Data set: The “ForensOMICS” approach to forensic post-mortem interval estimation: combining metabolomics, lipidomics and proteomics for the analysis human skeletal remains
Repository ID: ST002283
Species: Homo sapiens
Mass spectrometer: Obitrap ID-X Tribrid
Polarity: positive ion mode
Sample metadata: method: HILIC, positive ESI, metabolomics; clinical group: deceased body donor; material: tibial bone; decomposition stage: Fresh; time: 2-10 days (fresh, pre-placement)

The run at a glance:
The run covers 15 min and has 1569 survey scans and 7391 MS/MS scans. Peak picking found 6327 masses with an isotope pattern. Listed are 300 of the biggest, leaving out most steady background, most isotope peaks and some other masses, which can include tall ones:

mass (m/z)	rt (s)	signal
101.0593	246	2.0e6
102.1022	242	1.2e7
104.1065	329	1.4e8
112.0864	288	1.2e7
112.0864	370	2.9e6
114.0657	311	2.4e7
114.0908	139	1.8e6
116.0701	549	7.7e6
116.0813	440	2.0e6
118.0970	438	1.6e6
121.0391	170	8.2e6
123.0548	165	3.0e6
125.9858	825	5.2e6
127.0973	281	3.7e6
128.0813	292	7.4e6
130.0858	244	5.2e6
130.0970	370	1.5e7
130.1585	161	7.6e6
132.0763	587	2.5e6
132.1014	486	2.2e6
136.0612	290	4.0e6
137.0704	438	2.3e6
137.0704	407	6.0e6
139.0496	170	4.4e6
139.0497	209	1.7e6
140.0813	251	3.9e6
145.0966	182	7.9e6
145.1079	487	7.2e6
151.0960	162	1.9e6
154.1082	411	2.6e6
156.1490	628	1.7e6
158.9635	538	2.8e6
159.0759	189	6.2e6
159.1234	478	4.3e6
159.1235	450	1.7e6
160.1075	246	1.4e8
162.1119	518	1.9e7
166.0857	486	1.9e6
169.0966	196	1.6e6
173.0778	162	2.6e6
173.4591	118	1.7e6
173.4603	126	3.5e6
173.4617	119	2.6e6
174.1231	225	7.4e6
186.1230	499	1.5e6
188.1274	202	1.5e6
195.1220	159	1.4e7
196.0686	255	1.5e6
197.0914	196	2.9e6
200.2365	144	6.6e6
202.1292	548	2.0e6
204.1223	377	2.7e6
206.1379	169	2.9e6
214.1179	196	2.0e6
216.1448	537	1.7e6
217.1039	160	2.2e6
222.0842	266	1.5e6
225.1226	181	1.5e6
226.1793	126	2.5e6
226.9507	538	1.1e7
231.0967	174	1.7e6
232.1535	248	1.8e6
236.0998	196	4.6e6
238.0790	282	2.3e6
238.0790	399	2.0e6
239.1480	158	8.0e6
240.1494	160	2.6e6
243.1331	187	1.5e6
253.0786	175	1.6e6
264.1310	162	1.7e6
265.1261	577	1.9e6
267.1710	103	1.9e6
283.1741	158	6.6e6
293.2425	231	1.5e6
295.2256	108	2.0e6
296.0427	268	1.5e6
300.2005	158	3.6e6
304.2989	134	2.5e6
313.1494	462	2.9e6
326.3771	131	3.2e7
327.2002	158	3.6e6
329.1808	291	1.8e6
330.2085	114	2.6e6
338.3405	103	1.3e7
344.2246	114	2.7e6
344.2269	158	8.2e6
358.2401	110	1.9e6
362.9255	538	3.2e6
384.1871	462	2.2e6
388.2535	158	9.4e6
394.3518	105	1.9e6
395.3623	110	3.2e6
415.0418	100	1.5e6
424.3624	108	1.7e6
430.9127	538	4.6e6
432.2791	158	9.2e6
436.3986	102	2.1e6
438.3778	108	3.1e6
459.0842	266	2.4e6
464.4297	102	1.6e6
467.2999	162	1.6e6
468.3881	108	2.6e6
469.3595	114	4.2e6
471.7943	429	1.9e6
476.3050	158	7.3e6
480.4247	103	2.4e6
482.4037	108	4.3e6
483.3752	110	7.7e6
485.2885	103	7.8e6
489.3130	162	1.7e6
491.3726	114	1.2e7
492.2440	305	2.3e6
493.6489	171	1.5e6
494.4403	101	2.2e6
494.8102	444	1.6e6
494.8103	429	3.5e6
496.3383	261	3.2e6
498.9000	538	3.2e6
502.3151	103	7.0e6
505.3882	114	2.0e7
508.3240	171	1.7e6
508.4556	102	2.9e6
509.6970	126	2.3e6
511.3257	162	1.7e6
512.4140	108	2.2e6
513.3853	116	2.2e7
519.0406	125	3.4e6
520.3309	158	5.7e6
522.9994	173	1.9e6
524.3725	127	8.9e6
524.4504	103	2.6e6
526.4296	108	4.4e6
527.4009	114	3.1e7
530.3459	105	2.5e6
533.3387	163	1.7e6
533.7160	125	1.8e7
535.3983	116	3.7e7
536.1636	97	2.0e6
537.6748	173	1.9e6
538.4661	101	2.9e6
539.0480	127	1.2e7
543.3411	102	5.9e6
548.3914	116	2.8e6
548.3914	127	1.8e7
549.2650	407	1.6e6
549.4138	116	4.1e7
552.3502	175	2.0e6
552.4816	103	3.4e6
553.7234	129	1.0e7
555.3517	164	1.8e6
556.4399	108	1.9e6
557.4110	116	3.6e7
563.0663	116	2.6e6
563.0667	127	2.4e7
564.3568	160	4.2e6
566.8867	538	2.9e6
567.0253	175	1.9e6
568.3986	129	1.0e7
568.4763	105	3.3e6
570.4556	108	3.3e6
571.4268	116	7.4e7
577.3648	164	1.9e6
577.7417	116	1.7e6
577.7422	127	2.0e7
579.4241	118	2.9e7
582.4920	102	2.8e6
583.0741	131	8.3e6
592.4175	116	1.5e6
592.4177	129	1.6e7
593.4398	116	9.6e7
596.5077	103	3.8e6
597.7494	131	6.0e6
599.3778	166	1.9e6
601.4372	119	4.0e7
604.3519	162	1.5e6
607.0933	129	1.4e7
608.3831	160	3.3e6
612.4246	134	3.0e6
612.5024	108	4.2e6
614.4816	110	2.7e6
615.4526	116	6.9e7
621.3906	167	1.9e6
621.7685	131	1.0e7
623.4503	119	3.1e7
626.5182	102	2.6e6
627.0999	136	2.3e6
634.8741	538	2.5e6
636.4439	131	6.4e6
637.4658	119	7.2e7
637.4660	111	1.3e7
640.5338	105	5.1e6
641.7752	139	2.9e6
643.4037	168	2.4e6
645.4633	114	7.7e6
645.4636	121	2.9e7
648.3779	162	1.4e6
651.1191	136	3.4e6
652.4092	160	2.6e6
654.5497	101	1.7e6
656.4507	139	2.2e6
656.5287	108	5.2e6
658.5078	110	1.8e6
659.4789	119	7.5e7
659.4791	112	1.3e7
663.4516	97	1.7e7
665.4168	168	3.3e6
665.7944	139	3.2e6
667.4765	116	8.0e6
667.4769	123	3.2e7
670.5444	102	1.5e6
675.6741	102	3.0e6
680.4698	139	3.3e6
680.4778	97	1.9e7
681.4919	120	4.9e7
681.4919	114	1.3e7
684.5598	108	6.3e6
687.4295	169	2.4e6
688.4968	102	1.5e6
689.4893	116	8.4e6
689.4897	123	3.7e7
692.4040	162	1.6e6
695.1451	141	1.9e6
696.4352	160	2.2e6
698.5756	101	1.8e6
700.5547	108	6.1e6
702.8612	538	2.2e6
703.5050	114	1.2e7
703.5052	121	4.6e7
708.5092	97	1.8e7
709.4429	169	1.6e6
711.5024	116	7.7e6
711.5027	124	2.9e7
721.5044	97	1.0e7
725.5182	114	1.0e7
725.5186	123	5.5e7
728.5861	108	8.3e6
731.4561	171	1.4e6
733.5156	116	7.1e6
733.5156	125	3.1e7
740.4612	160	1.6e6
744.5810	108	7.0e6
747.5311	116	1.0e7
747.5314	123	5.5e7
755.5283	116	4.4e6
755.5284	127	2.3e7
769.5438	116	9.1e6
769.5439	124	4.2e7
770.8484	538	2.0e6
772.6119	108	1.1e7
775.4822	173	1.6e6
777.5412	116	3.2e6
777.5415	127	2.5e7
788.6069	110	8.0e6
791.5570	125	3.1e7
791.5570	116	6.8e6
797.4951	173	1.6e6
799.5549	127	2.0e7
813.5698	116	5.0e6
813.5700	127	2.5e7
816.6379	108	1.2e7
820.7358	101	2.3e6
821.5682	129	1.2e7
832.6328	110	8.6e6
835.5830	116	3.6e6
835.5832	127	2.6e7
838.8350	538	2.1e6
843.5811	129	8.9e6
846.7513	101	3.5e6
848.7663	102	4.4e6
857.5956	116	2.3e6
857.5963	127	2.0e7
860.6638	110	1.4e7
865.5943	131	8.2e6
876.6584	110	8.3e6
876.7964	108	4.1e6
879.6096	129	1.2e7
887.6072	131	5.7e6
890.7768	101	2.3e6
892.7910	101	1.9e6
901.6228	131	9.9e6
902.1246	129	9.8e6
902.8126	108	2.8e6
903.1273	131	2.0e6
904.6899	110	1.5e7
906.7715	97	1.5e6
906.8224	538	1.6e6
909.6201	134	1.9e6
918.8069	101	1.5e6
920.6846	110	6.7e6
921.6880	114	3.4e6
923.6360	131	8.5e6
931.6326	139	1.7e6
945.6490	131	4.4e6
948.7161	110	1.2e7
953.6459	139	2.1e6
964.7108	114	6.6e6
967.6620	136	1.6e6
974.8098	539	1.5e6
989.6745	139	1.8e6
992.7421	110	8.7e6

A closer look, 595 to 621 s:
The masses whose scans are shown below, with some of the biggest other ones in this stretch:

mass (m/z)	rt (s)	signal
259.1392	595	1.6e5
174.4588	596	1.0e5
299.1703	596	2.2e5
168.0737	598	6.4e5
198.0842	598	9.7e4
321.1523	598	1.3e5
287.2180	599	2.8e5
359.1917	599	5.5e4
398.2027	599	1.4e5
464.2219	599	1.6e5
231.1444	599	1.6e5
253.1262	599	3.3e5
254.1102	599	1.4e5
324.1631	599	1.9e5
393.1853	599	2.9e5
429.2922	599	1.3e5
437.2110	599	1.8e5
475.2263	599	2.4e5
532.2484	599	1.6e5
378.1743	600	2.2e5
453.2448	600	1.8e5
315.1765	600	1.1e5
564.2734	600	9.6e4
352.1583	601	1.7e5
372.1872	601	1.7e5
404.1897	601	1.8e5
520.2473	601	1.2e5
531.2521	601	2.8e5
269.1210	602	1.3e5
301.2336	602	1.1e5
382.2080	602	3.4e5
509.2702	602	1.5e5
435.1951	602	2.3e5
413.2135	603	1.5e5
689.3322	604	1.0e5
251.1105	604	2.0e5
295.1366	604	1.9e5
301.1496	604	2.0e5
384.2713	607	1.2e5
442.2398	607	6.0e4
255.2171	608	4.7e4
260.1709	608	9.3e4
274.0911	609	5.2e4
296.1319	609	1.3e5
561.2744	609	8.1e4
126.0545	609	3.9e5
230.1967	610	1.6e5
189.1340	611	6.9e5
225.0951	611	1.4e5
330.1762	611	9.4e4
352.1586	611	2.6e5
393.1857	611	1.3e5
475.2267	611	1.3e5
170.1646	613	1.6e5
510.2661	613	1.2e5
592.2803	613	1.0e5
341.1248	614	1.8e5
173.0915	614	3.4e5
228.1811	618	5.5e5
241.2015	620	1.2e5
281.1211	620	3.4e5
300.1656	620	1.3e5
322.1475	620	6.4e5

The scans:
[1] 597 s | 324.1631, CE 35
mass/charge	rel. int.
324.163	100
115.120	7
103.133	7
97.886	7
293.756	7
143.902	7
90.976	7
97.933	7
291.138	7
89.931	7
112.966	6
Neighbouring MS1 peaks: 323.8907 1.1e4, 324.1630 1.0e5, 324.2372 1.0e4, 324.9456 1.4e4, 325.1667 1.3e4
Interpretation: Ion formula probably C12H23N5NaO4+. Another ion of the same compound would help confirm this.

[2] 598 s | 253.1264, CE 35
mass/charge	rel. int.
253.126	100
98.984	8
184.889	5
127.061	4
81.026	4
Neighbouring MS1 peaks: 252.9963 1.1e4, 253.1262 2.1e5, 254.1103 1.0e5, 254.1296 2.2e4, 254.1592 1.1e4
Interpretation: Ion C9H18N4NaO3+, likely [M+Na]+ of C9H18N4O3; structure open. Another ion of the same compound would help confirm this.
Peaks:
  127.061 C4H7N4O+
  253.126 C9H18N4NaO3+ (precursor)

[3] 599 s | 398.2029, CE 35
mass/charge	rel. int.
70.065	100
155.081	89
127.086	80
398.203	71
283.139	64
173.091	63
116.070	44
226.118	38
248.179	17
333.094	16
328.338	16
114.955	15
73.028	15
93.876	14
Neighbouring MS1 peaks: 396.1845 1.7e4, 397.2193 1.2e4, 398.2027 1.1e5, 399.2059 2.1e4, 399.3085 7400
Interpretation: [M+H]+ of C17H27N5O6; probably CC(NC(=O)C1CCCN1C(=O)CN)C(=O)NCC(=O)N1CCCC1C(=O)O or a near isomer.
Peaks:
  70.065 C4H8N+
  73.028 C3H5O2+
  116.070 C5H10NO2+
  127.086 C6H11N2O+
  155.081 C7H11N2O2+
  173.091 C7H13N2O3+
  226.118 C10H16N3O3+
  283.139 C12H19N4O4+
  398.203 C17H28N5O6+ (precursor)

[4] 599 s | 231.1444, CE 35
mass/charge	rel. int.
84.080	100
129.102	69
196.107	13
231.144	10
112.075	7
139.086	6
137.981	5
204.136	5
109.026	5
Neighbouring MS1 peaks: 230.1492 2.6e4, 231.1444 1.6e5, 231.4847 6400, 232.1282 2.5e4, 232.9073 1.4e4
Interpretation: Elutes with scan 2, and the two masses fit one molecule, C9H18N4O3, as [M+Na]+ there and [M+H]+ here. That would make the ion C9H19N4O3+.
Peaks:
  84.080 C5H10N+
  112.075 C6H10NO+
  129.102 C6H13N2O+
  139.086 C7H11N2O+ loss of C2H8N2O2
  196.107 C9H14N3O2+ loss of H2O + NH3
  231.144 C9H19N4O3+ (precursor)

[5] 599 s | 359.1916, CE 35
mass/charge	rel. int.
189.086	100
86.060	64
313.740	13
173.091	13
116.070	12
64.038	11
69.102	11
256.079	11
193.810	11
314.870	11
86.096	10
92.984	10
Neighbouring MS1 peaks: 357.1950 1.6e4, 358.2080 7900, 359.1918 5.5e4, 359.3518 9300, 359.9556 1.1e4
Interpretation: Ion C15H27N4O6+, likely [M+H]+ of C15H26N4O6; structure open. Likely class: Carboxylic acids and derivatives. This scan alone may not settle the call.
Peaks:
  64.038 CH6NO2+
  86.060 C4H8NO+
  86.096 C5H12N+
  116.070 C5H10NO2+
  173.091 C7H13N2O3+
  189.086 C7H13N2O4+
  256.079 C11H14NO6+
Chance of each structure for C15H26N4O6 [M+H]+:
  9% CC(C)CC(NC(=O)CN)C(=O)N1CC(O)CC1C(=O)NCC(=O)O (in silico)
  4% CCC(C)C(NC(=O)CN)C(=O)N1CC(O)CC1C(=O)NCC(=O)O (in silico)
  87% other

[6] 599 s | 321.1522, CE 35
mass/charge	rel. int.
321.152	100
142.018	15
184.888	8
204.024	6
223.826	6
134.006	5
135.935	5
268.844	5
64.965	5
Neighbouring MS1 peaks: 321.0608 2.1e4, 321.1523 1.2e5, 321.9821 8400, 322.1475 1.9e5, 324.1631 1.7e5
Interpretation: Composition C13H22N4NaO4+; not identified further. Another ion of the same compound would help confirm this.

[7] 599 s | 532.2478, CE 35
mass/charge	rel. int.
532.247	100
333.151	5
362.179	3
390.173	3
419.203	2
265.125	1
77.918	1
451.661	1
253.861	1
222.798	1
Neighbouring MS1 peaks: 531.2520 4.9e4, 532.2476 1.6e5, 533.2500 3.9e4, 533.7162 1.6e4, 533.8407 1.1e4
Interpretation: Ion formula probably C22H35N7NaO7+.
Peaks:
  265.125 C10H18N4NaO3+
  333.151 C14H22N4NaO4+
  390.173 C16H25N5NaO5+
  532.247 C22H35N7NaO7+ (precursor)

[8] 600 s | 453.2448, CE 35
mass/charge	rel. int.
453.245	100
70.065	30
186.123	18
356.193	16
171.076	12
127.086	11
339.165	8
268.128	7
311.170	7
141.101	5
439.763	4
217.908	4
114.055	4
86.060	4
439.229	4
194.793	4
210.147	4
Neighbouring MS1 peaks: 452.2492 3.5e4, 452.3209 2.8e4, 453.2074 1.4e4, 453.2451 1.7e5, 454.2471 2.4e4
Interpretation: Ion formula probably C20H33N6O6+.
Peaks:
  70.065 C4H8N+
  86.060 C4H8NO+
  114.055 C5H8NO2+
  127.086 C6H11N2O+
  141.101 C7H13N2O+
  171.076 C7H11N2O3+
  186.123 C8H16N3O2+
  210.147 C12H20NO2+
  268.128 C12H18N3O4+
  311.170 C14H23N4O4+
  339.165 C15H23N4O5+
  453.245 C20H33N6O6+ (precursor)

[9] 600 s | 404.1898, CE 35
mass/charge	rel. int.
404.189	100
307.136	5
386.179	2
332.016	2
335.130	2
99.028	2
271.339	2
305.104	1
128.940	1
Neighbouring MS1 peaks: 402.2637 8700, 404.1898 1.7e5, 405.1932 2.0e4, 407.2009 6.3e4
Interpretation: Ion formula probably C17H27N5NaO5+. Another ion of the same compound would help confirm this.

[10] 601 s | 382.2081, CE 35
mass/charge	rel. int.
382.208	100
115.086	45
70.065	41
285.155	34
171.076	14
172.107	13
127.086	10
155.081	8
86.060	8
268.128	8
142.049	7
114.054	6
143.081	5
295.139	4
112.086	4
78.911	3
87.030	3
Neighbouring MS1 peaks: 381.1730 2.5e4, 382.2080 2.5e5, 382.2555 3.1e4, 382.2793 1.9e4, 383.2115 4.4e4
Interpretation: Ion C17H28N5O5+, likely [M+H]+ of C17H27N5O5; structure open.
Peaks:
  70.065 C4H8N+
  86.060 C4H8NO+
  112.086 C5H10N3+
  114.054 C5H8NO2+
  115.086 C5H11N2O+
  127.086 C6H11N2O+
  142.049 C6H8NO3+
  143.081 C6H11N2O2+
  155.081 C7H11N2O2+
  171.076 C7H11N2O3+
  172.107 C7H14N3O2+
  268.128 C12H18N3O4+
  285.155 C12H21N4O4+ loss of C5H7NO
  295.139 C13H19N4O4+ loss of C4H9NO
  382.208 C17H28N5O5+ (precursor)
Chance of each structure for C17H27N5O5 [M+H]+:
  16% NC(=O)C1CCCN1C(=O)CNC(=O)C1CC(O)CN1C(=O)C1CCCN1 (in silico)
  84% other

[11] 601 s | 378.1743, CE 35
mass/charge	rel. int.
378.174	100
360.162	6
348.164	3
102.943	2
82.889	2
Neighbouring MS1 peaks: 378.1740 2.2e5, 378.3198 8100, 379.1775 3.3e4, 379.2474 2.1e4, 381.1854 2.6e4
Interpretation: Ion formula probably C15H25N5NaO5+. Another ion of the same compound would help confirm this.

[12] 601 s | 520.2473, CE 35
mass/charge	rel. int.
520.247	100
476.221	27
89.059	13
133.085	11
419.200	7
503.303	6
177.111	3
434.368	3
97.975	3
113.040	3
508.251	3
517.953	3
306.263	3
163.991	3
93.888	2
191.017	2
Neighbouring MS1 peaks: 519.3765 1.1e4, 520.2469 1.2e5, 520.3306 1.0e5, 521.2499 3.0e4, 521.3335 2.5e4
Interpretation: No formula scored well. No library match.

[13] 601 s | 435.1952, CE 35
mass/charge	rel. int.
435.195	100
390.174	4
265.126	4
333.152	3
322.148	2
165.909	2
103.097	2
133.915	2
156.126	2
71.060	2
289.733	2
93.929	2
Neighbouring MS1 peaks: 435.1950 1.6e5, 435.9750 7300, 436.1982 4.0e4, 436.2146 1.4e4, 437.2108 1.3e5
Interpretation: Ion formula probably C17H28N6NaO6+. Another ion of the same compound would help confirm this.

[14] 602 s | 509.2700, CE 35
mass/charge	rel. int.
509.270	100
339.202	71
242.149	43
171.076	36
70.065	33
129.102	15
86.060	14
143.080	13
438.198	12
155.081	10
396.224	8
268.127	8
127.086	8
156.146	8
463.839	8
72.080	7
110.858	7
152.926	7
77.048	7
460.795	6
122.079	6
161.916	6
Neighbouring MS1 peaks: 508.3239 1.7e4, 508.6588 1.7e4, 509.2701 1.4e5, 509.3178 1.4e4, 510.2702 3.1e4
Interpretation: Ion formula probably C23H37N6O7+.
Peaks:
  70.065 C4H8N+
  72.080 C4H10N+
  86.060 C4H8NO+
  127.086 C6H11N2O+
  129.102 C6H13N2O+
  143.080 C6H11N2O2+
  155.081 C7H11N2O2+
  171.076 C7H11N2O3+
  242.149 C11H20N3O3+
  268.127 C12H18N3O4+
  339.202 C16H27N4O4+
  509.270 C23H37N6O7+ (precursor)

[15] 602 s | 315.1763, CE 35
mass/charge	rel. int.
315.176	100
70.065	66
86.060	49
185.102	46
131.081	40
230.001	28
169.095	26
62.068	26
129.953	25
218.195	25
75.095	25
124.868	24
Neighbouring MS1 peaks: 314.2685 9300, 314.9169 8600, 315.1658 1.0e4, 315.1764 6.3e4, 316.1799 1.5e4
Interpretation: Ion C12H23N6O4+, likely [M+H]+ of C12H22N6O4; structure open. Likely class: Carboxylic acids and derivatives. This scan alone may not settle the call.
Peaks:
  70.065 C4H8N+
  86.060 C4H8NO+
  131.081 C5H11N2O2+
  185.102 C7H13N4O2+
  315.176 C12H23N6O4+ (precursor)
Chance of each structure for C12H22N6O4 [M+H]+:
  16% N=C(N)NCCCC(NC=O)C(=O)N1CC(O)CC1C(N)=O (in silico)
  84% other

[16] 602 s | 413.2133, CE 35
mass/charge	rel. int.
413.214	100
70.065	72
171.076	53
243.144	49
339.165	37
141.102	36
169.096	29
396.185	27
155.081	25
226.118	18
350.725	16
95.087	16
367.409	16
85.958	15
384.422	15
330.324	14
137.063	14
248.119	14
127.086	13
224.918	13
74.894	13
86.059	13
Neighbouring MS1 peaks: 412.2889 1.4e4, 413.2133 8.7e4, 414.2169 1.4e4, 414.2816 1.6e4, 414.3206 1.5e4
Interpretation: Ion C17H29N6O6+, likely [M+H]+ of C17H28N6O6; structure open.
Peaks:
  70.065 C4H8N+
  86.059 C4H8NO+
  127.086 C6H11N2O+
  141.102 C7H13N2O+
  155.081 C7H11N2O2+
  169.096 C8H13N2O2+
  171.076 C7H11N2O3+
  226.118 C10H16N3O3+
  243.144 C10H19N4O3+
  339.165 C15H23N4O5+ loss of C2H6N2O
  396.185 C17H26N5O6+ loss of NH3
  413.214 C17H29N6O6+ (precursor)

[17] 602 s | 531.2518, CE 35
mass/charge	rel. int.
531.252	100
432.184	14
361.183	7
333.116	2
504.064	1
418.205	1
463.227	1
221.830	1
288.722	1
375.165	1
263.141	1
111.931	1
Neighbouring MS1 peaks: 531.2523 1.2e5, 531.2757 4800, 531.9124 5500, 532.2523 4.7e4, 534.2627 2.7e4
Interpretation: No formula scored well. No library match.

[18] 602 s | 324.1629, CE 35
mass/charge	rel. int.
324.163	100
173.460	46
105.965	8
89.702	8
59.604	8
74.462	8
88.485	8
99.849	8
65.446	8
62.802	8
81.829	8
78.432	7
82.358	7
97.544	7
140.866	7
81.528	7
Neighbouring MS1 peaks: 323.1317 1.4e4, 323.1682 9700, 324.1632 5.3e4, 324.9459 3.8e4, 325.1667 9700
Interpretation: Ion formula probably C12H23N5NaO4+. Another ion of the same compound would help confirm this.

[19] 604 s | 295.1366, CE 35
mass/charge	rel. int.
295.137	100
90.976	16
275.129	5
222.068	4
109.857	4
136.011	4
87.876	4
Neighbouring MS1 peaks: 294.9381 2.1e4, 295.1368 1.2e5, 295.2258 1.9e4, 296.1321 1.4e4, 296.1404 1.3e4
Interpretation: Composition C11H20N4NaO4+; not identified further. Another ion of the same compound would help confirm this.

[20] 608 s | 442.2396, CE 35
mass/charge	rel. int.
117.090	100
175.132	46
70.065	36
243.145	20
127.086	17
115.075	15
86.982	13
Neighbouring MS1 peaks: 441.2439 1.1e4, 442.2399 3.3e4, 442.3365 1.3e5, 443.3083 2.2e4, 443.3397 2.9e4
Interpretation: No formula scored well. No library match. The spectrum may be mixed.

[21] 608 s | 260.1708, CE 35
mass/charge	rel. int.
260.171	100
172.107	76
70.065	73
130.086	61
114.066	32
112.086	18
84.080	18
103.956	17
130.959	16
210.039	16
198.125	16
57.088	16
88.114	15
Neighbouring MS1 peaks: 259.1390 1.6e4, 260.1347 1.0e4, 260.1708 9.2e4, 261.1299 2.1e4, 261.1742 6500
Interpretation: Ion C10H22N5O3+, likely [M+H]+ of C10H21N5O3; structure open. Likely class: Carboxylic acids and derivatives.
Peaks:
  70.065 C4H8N+
  84.080 C5H10N+
  112.086 C5H10N3+
  114.066 C4H8N3O+
  130.086 C6H12NO2+
  172.107 C7H14N3O2+ loss of C3H8N2O
  260.171 C10H22N5O3+ (precursor)

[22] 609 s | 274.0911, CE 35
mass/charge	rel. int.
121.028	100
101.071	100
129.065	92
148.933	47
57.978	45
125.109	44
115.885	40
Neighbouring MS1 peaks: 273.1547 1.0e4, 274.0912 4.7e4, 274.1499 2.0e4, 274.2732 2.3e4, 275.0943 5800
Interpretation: Composition C11H16NO7+; not identified further. This scan alone may not settle the call. Much of the strong signal is not assigned to this ion.

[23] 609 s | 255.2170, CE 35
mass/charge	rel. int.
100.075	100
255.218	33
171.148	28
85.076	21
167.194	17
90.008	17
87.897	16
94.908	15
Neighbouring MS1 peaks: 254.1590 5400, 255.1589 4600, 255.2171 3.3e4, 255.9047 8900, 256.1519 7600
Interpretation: Ion formula probably C13H27N4O+.
Peaks:
  85.076 C4H9N2+
  100.075 C5H10NO+
  171.148 C9H19N2O+ loss of C4H8N2
  255.218 C13H27N4O+ (precursor)

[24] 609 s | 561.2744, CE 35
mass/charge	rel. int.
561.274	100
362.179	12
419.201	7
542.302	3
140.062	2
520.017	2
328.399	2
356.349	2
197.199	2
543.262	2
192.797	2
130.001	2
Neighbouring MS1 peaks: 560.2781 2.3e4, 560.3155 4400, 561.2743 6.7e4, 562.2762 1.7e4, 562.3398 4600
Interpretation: Precursor loses H2O to 543.262. Ranked ion formulas (unconfirmed): C24H41N4O11+, score 0.32. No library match.

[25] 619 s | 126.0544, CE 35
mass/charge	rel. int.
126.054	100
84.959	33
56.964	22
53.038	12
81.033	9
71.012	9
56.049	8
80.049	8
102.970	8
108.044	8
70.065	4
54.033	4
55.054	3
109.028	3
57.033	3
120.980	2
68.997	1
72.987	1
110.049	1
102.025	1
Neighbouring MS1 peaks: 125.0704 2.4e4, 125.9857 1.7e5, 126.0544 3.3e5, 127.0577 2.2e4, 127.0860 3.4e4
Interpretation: Ion C6H8NO2+, likely [M+H]+ of C6H7NO2; structure open.
Peaks:
  53.038 C4H5+ loss of C2H3NO2
  54.033 C3H4N+ loss of C3H4O2
  55.054 C4H7+ loss of C2HNO2
  56.049 C3H6N+ loss of C3H2O2
  57.033 C3H5O+ loss of C3H3NO
  68.997 C3HO2+ loss of C3H7N
  70.065 C4H8N+ loss of C2O2
  71.012 C3H3O2+ loss of C3H5N
  80.049 C5H6N+ loss of CH2O2
  81.033 C5H5O+ loss of CH3NO
  108.044 C6H6NO+ loss of H2O
  109.028 C6H5O2+ loss of NH3
  126.054 C6H8NO2+ (precursor)
Chance of each structure for C6H7NO2 [M+H]+:
  9% 7-methyl-4H-1,4-oxazepin-5-one, CC1=CC(=O)NC=CO1
  6% 2-methyl-4H-1,4-oxazepin-5-one, CC1=CNC(=O)C=CO1
  4% Cc1occc(=O)c1N (in silico)
  3% 2-methyl-1,4-oxazepin-6-ol, CC1=CN=CC(O)=CO1
  3% Cc1c(N)occc1=O (in silico)
  75% other

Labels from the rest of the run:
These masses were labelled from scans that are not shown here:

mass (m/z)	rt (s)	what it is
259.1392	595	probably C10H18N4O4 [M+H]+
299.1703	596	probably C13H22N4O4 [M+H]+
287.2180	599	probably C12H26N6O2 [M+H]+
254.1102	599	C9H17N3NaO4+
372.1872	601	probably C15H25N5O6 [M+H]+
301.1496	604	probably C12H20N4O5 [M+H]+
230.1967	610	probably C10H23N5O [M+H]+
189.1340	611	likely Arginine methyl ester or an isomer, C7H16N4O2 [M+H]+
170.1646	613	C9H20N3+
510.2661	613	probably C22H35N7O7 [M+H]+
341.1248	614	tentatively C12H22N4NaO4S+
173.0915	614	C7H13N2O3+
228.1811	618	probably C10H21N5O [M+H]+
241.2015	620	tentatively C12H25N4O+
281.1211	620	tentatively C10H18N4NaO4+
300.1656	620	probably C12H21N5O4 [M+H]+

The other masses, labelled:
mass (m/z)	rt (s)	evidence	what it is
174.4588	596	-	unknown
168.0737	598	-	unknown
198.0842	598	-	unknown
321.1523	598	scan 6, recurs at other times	probably C13H22N4NaO4+ (perhaps background, or a peak's tail)
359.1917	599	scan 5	probably C15H26N4O6 [M+H]+
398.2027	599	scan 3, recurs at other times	likely CC(NC(=O)C1CCCN1C(=O)CN)C(=O)NCC(=O)N1CCCC1C(=O)O or an isomer, C17H27N5O6 [M+H]+ (perhaps background, or a peak's tail)
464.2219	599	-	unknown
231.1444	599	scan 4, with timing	probably [M+H]+ of the molecule that gives 253.1262 (C9H18N4O3)
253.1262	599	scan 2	probably C9H18N4O3 [M+Na]+
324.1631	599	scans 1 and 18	tentatively C12H23N5NaO4+
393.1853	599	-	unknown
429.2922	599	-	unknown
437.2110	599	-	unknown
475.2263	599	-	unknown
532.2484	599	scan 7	tentatively C22H35N7NaO7+
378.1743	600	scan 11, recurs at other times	tentatively C15H25N5NaO5+ (perhaps background, or a peak's tail)
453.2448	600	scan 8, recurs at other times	tentatively C20H33N6O6+ (perhaps background, or a peak's tail)
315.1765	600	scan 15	probably C12H22N6O4 [M+H]+
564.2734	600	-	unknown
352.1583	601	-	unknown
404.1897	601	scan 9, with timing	probably [M+Na]+ of the molecule that gives 382.2080 (C17H27N5O5)
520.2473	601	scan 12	unknown
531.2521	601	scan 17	unknown
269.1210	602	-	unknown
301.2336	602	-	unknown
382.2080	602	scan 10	probably C17H27N5O5 [M+H]+
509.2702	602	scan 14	tentatively C23H37N6O7+
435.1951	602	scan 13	tentatively C17H28N6NaO6+
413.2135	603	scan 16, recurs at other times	probably C17H28N6O6 [M+H]+ (perhaps background, or a peak's tail)
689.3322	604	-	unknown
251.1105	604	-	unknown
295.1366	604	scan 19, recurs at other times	probably C11H20N4NaO4+ (perhaps background, or a peak's tail)
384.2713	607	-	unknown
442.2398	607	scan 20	unknown
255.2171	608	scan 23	tentatively C13H27N4O+
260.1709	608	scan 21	probably C10H21N5O3 [M+H]+
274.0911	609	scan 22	probably C11H16NO7+ (the spectrum may be mixed)
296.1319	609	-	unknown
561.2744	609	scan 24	unknown
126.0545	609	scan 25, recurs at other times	probably C6H7NO2 [M+H]+ (perhaps background, or a peak's tail)
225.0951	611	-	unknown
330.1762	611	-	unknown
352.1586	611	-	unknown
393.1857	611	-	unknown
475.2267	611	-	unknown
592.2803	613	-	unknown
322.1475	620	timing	probably [M+Na]+ of the molecule that gives 300.1656 (C12H21N5O4)

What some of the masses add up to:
- At 599 s, 2 masses probably come from one molecule, C9H18N4O3: 253.1262 [M+Na]+ and 231.1444 [M+H]+.
- At 602 s, 2 masses probably come from one molecule, C17H27N5O5: 382.2080 [M+H]+ and 404.1897 [M+Na]+.
- At 620 s, 2 masses probably come from one molecule, C12H21N5O4: 300.1656 [M+H]+ and 322.1475 [M+Na]+.